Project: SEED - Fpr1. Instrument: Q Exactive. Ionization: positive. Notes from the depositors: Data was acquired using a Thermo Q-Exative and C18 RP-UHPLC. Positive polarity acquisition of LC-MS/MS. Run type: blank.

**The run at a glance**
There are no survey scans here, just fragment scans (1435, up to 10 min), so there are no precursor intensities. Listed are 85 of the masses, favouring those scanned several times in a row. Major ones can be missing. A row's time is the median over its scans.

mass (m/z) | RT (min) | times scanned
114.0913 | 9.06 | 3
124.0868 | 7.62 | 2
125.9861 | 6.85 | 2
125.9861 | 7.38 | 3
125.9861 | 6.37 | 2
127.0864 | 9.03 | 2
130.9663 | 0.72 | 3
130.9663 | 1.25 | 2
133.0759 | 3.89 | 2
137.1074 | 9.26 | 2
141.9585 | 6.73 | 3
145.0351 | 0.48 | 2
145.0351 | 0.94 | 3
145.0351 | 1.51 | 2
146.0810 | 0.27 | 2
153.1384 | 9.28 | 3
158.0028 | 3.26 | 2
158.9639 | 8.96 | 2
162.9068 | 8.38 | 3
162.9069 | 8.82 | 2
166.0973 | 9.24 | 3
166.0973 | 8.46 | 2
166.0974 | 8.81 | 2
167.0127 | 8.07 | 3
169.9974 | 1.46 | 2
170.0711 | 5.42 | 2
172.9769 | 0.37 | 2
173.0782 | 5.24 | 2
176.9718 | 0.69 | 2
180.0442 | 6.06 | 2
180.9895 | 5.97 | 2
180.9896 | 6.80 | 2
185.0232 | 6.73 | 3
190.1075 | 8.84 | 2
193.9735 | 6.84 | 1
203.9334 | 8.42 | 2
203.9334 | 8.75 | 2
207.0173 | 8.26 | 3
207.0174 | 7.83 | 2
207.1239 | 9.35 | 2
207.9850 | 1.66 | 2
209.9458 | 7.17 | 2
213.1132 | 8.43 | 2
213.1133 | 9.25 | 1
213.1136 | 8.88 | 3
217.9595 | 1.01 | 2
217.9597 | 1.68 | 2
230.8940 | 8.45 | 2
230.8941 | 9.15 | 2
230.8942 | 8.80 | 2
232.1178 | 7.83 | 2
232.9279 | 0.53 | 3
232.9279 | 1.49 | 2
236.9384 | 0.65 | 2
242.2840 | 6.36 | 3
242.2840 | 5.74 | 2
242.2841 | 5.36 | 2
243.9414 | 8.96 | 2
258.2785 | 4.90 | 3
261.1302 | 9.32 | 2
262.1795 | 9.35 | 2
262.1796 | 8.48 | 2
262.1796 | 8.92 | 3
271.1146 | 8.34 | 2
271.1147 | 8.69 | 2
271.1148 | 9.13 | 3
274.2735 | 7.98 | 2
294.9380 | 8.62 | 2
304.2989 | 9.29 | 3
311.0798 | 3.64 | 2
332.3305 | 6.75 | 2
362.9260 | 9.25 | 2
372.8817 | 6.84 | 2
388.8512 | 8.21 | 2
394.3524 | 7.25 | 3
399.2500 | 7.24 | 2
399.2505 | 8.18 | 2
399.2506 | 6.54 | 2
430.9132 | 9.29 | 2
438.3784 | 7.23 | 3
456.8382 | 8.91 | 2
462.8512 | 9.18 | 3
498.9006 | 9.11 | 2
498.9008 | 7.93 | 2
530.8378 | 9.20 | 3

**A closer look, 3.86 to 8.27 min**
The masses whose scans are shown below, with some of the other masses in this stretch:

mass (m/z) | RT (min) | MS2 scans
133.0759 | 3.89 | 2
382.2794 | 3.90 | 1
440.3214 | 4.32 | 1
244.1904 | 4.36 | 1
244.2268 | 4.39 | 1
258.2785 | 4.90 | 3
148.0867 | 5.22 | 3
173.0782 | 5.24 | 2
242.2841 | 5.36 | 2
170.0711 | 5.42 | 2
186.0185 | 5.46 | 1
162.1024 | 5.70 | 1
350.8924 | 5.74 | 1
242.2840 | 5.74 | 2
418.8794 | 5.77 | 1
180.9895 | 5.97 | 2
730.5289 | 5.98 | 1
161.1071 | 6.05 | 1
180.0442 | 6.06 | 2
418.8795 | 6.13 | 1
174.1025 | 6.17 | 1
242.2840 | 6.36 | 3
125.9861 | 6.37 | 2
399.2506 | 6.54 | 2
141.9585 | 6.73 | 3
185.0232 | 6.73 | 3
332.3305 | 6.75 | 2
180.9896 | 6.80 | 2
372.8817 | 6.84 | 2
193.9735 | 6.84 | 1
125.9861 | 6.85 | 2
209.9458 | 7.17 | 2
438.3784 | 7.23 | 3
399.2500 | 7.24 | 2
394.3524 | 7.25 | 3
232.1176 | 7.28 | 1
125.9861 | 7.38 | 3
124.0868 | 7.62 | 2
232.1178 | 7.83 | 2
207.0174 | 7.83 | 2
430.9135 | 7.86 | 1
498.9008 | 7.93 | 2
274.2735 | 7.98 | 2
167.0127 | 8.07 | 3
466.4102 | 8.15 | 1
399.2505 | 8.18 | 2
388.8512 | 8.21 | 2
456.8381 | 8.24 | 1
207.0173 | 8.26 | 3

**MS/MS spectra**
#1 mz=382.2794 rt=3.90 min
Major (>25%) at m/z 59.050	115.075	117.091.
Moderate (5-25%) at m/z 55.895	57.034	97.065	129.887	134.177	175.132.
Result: C18H40NO7+; most likely C18H36O7 as [M+NH4]+. No structure assigned. Estimated probability 0.98.
Fragment ions: 175.132: C9H19O3+; 117.091: C6H13O2+; 115.075: C6H11O2+; 97.065: C6H9O+; 59.050: C3H7O+; 57.034: C3H5O+

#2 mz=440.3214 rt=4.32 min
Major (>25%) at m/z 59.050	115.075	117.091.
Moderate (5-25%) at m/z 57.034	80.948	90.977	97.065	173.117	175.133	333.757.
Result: C21H46NO8+; most likely C21H42O8 as [M+NH4]+. No structure assigned. Estimated probability 0.98. Likely class: Organooxygen compounds.
Chance of each structure for C21H42O8 [M+NH4]+: CC(O)COC(C)COC(C)COC(C)COC(C)COC(C)COCC1CO1 (in silico) (0.10); CC(=O)COC(C)COC(C)COC(C)COC(C)COC(C)COC(C)CO (in silico) (0.03); something else (0.87)
Fragment ions: 175.133: C9H19O3+; 173.117: C9H17O3+; 117.091: C6H13O2+; 115.075: C6H11O2+; 97.065: C6H9O+; 59.050: C3H7O+; 57.034: C3H5O+

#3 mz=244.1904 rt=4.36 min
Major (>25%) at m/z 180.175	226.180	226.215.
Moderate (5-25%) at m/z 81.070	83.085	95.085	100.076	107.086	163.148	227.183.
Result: C13H26NO3+; most likely C13H25NO3 as [M+H]+. No structure assigned. Estimated probability 0.97.
Chance of each structure for C13H25NO3 [M+H]+: 13-amino-13-oxotridecanoic acid, NC(=O)CCCCCCCCCCCC(=O)O (in silico) (0.21); something else (0.79)
Fragment ions: 226.180: C13H24NO2+; 180.175: C12H22N+; 163.148: C12H19+; 107.086: C8H11+; 100.076: C5H10NO+; 95.085: C7H11+; 83.085: C6H11+; 81.070: C6H9+

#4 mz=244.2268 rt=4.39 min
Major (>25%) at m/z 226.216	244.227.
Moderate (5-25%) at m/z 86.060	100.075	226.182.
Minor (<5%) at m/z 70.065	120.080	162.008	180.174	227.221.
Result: C14H30NO2+; most likely C14H29NO2 as [M+H]+. No structure assigned. Estimated probability 0.85.
Fragment ions: 244.227: C14H30NO2+ precursor; 226.216: C14H28NO+; 100.075: C5H10NO+; 86.060: C4H8NO+

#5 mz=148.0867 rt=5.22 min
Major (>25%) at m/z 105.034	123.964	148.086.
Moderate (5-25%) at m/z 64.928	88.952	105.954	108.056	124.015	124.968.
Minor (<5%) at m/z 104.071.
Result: Ion formula probably C8H10N3+. This ion alone may not settle the call.

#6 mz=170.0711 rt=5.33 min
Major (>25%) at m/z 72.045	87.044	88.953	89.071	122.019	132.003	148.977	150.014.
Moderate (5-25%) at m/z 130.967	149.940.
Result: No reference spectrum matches. No formula scored well.

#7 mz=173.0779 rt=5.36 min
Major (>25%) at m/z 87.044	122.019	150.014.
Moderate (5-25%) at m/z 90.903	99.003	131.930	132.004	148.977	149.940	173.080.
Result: Ion formula probably C6H14NaO4+. The call may need more than this one scan. Some main peaks are unassigned, so the spectrum may be mixed.

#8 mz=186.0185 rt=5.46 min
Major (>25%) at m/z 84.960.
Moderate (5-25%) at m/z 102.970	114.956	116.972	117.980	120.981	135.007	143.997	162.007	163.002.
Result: Reads as calcium adduct ion (CaC4H8N3O3+). Estimated probability 0.61.

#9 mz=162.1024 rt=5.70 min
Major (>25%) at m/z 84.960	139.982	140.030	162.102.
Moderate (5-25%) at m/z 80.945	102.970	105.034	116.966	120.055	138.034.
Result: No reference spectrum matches. No formula scored well. Precursor loses C3H6 to 120.055.

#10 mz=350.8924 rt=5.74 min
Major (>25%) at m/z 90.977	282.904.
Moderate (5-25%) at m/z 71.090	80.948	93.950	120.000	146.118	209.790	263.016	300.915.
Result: Reads as inorganic or metal-containing ion. Estimated probability 0.80.

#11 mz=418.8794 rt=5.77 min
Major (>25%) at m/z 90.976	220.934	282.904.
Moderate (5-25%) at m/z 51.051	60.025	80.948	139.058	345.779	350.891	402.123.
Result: Reads as inorganic or metal-containing ion. Estimated probability 0.80.

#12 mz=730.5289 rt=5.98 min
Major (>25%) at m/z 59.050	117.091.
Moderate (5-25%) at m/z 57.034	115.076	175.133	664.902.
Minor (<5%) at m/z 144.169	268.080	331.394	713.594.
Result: Ion formula probably C36H76NO13+. Estimated probability 0.67.
Chance of each structure for C36H72O13 [M+NH4]+: CC(O)COC(C)COC(C)COC(C)COC(C)COC(C)COC(C)COC(C)COC(C)COC(C)COC(C)COCC1CO1 (in silico) (0.12); something else (0.88)
Fragment ions: 268.080: C12H14NO6+; 175.133: C9H19O3+; 117.091: C6H13O2+; 115.076: C6H11O2+; 59.050: C3H7O+; 57.034: C3H5O+

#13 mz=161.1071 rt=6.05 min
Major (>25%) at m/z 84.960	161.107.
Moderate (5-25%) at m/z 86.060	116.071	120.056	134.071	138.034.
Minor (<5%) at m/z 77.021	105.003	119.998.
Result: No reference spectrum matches. No formula scored well.

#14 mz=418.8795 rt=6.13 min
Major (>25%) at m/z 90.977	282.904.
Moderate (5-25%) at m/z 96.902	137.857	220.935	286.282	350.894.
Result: Reads as inorganic or metal-containing ion. Estimated probability 0.80.

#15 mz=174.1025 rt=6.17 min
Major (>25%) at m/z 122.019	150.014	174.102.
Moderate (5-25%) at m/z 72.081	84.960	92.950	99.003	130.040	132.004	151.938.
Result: Ion formula probably C10H12N3+. The call may need more than this one scan. Some main peaks are unassigned, so the spectrum may be mixed.

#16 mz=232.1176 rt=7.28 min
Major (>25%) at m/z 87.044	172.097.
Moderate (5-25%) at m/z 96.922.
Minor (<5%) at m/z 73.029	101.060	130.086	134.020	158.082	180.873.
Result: Tentatively 2-[acetyl(2-acetyloxyethyl)amino]ethyl acetate, CC(=O)OCCN(CCOC(C)=O)C(C)=O (C10H17NO5, [M+H]+). Estimated probability 0.51. Likely class: Carboxylic acids and derivatives.
Chance of each structure for C10H17NO5 [M+H]+: 2-[acetyl(2-acetyloxyethyl)amino]ethyl acetate, CC(=O)OCCN(CCOC(C)=O)C(C)=O (0.51); something else (0.49)
Fragment ions: 172.097: C8H14NO3+; 158.082: C7H12NO3+; 87.044: C4H7O2+

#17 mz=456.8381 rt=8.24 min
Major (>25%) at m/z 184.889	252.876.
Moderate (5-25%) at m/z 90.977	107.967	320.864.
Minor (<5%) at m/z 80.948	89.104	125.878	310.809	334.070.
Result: Reads as inorganic or metal-containing ion. Estimated probability 0.80.

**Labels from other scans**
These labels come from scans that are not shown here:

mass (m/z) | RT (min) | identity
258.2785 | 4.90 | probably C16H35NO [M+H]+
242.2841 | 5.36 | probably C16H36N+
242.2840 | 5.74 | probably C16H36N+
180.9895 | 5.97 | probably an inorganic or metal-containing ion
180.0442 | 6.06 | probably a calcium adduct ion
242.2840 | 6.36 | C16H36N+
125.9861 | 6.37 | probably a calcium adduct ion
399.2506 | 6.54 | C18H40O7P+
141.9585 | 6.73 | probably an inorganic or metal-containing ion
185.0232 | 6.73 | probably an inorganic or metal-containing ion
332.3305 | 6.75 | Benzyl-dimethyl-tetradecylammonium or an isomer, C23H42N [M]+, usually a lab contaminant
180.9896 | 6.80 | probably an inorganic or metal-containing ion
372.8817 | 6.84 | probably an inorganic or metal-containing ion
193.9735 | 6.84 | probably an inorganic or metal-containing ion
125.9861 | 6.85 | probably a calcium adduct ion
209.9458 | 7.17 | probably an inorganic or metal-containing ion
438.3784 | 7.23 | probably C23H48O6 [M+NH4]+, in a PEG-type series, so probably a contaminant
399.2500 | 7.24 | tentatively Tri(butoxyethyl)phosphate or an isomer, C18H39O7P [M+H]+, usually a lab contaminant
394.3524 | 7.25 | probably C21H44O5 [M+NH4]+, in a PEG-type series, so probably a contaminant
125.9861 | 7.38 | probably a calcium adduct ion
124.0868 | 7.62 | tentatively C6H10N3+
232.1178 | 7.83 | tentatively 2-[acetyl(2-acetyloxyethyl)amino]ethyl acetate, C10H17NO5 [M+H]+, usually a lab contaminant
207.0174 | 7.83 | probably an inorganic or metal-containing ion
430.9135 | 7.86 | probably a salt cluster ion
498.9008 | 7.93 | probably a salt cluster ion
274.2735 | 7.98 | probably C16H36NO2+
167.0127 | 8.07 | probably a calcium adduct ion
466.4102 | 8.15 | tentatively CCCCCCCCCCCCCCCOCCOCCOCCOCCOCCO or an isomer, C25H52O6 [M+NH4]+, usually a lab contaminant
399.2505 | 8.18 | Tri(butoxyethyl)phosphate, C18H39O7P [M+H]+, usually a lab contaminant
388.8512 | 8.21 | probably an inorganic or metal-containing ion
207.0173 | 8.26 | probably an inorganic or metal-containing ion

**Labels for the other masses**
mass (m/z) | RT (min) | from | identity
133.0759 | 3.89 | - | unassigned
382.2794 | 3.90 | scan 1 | probably C18H36O7 [M+NH4]+
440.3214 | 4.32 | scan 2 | probably C21H42O8 [M+NH4]+
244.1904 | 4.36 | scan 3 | probably C13H25NO3 [M+H]+
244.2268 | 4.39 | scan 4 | probably C14H29NO2 [M+H]+
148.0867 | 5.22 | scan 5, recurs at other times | tentatively C8H10N3+ (perhaps background, or a peak's tail)
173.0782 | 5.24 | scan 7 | tentatively C6H14NaO4+ (the spectrum may be mixed)
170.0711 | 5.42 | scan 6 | unassigned
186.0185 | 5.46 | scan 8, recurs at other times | probably a calcium adduct ion (perhaps background, or a peak's tail)
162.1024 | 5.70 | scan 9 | unassigned
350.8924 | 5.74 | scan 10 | probably an inorganic or metal-containing ion
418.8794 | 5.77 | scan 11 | probably an inorganic or metal-containing ion
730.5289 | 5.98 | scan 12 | tentatively C36H76NO13+
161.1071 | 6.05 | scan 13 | unassigned
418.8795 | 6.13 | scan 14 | probably an inorganic or metal-containing ion
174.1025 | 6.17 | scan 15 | tentatively C10H12N3+ (the spectrum may be mixed)
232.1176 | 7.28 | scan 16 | tentatively 2-[acetyl(2-acetyloxyethyl)amino]ethyl acetate, C10H17NO5 [M+H]+, usually a lab contaminant
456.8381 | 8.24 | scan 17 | probably an inorganic or metal-containing ion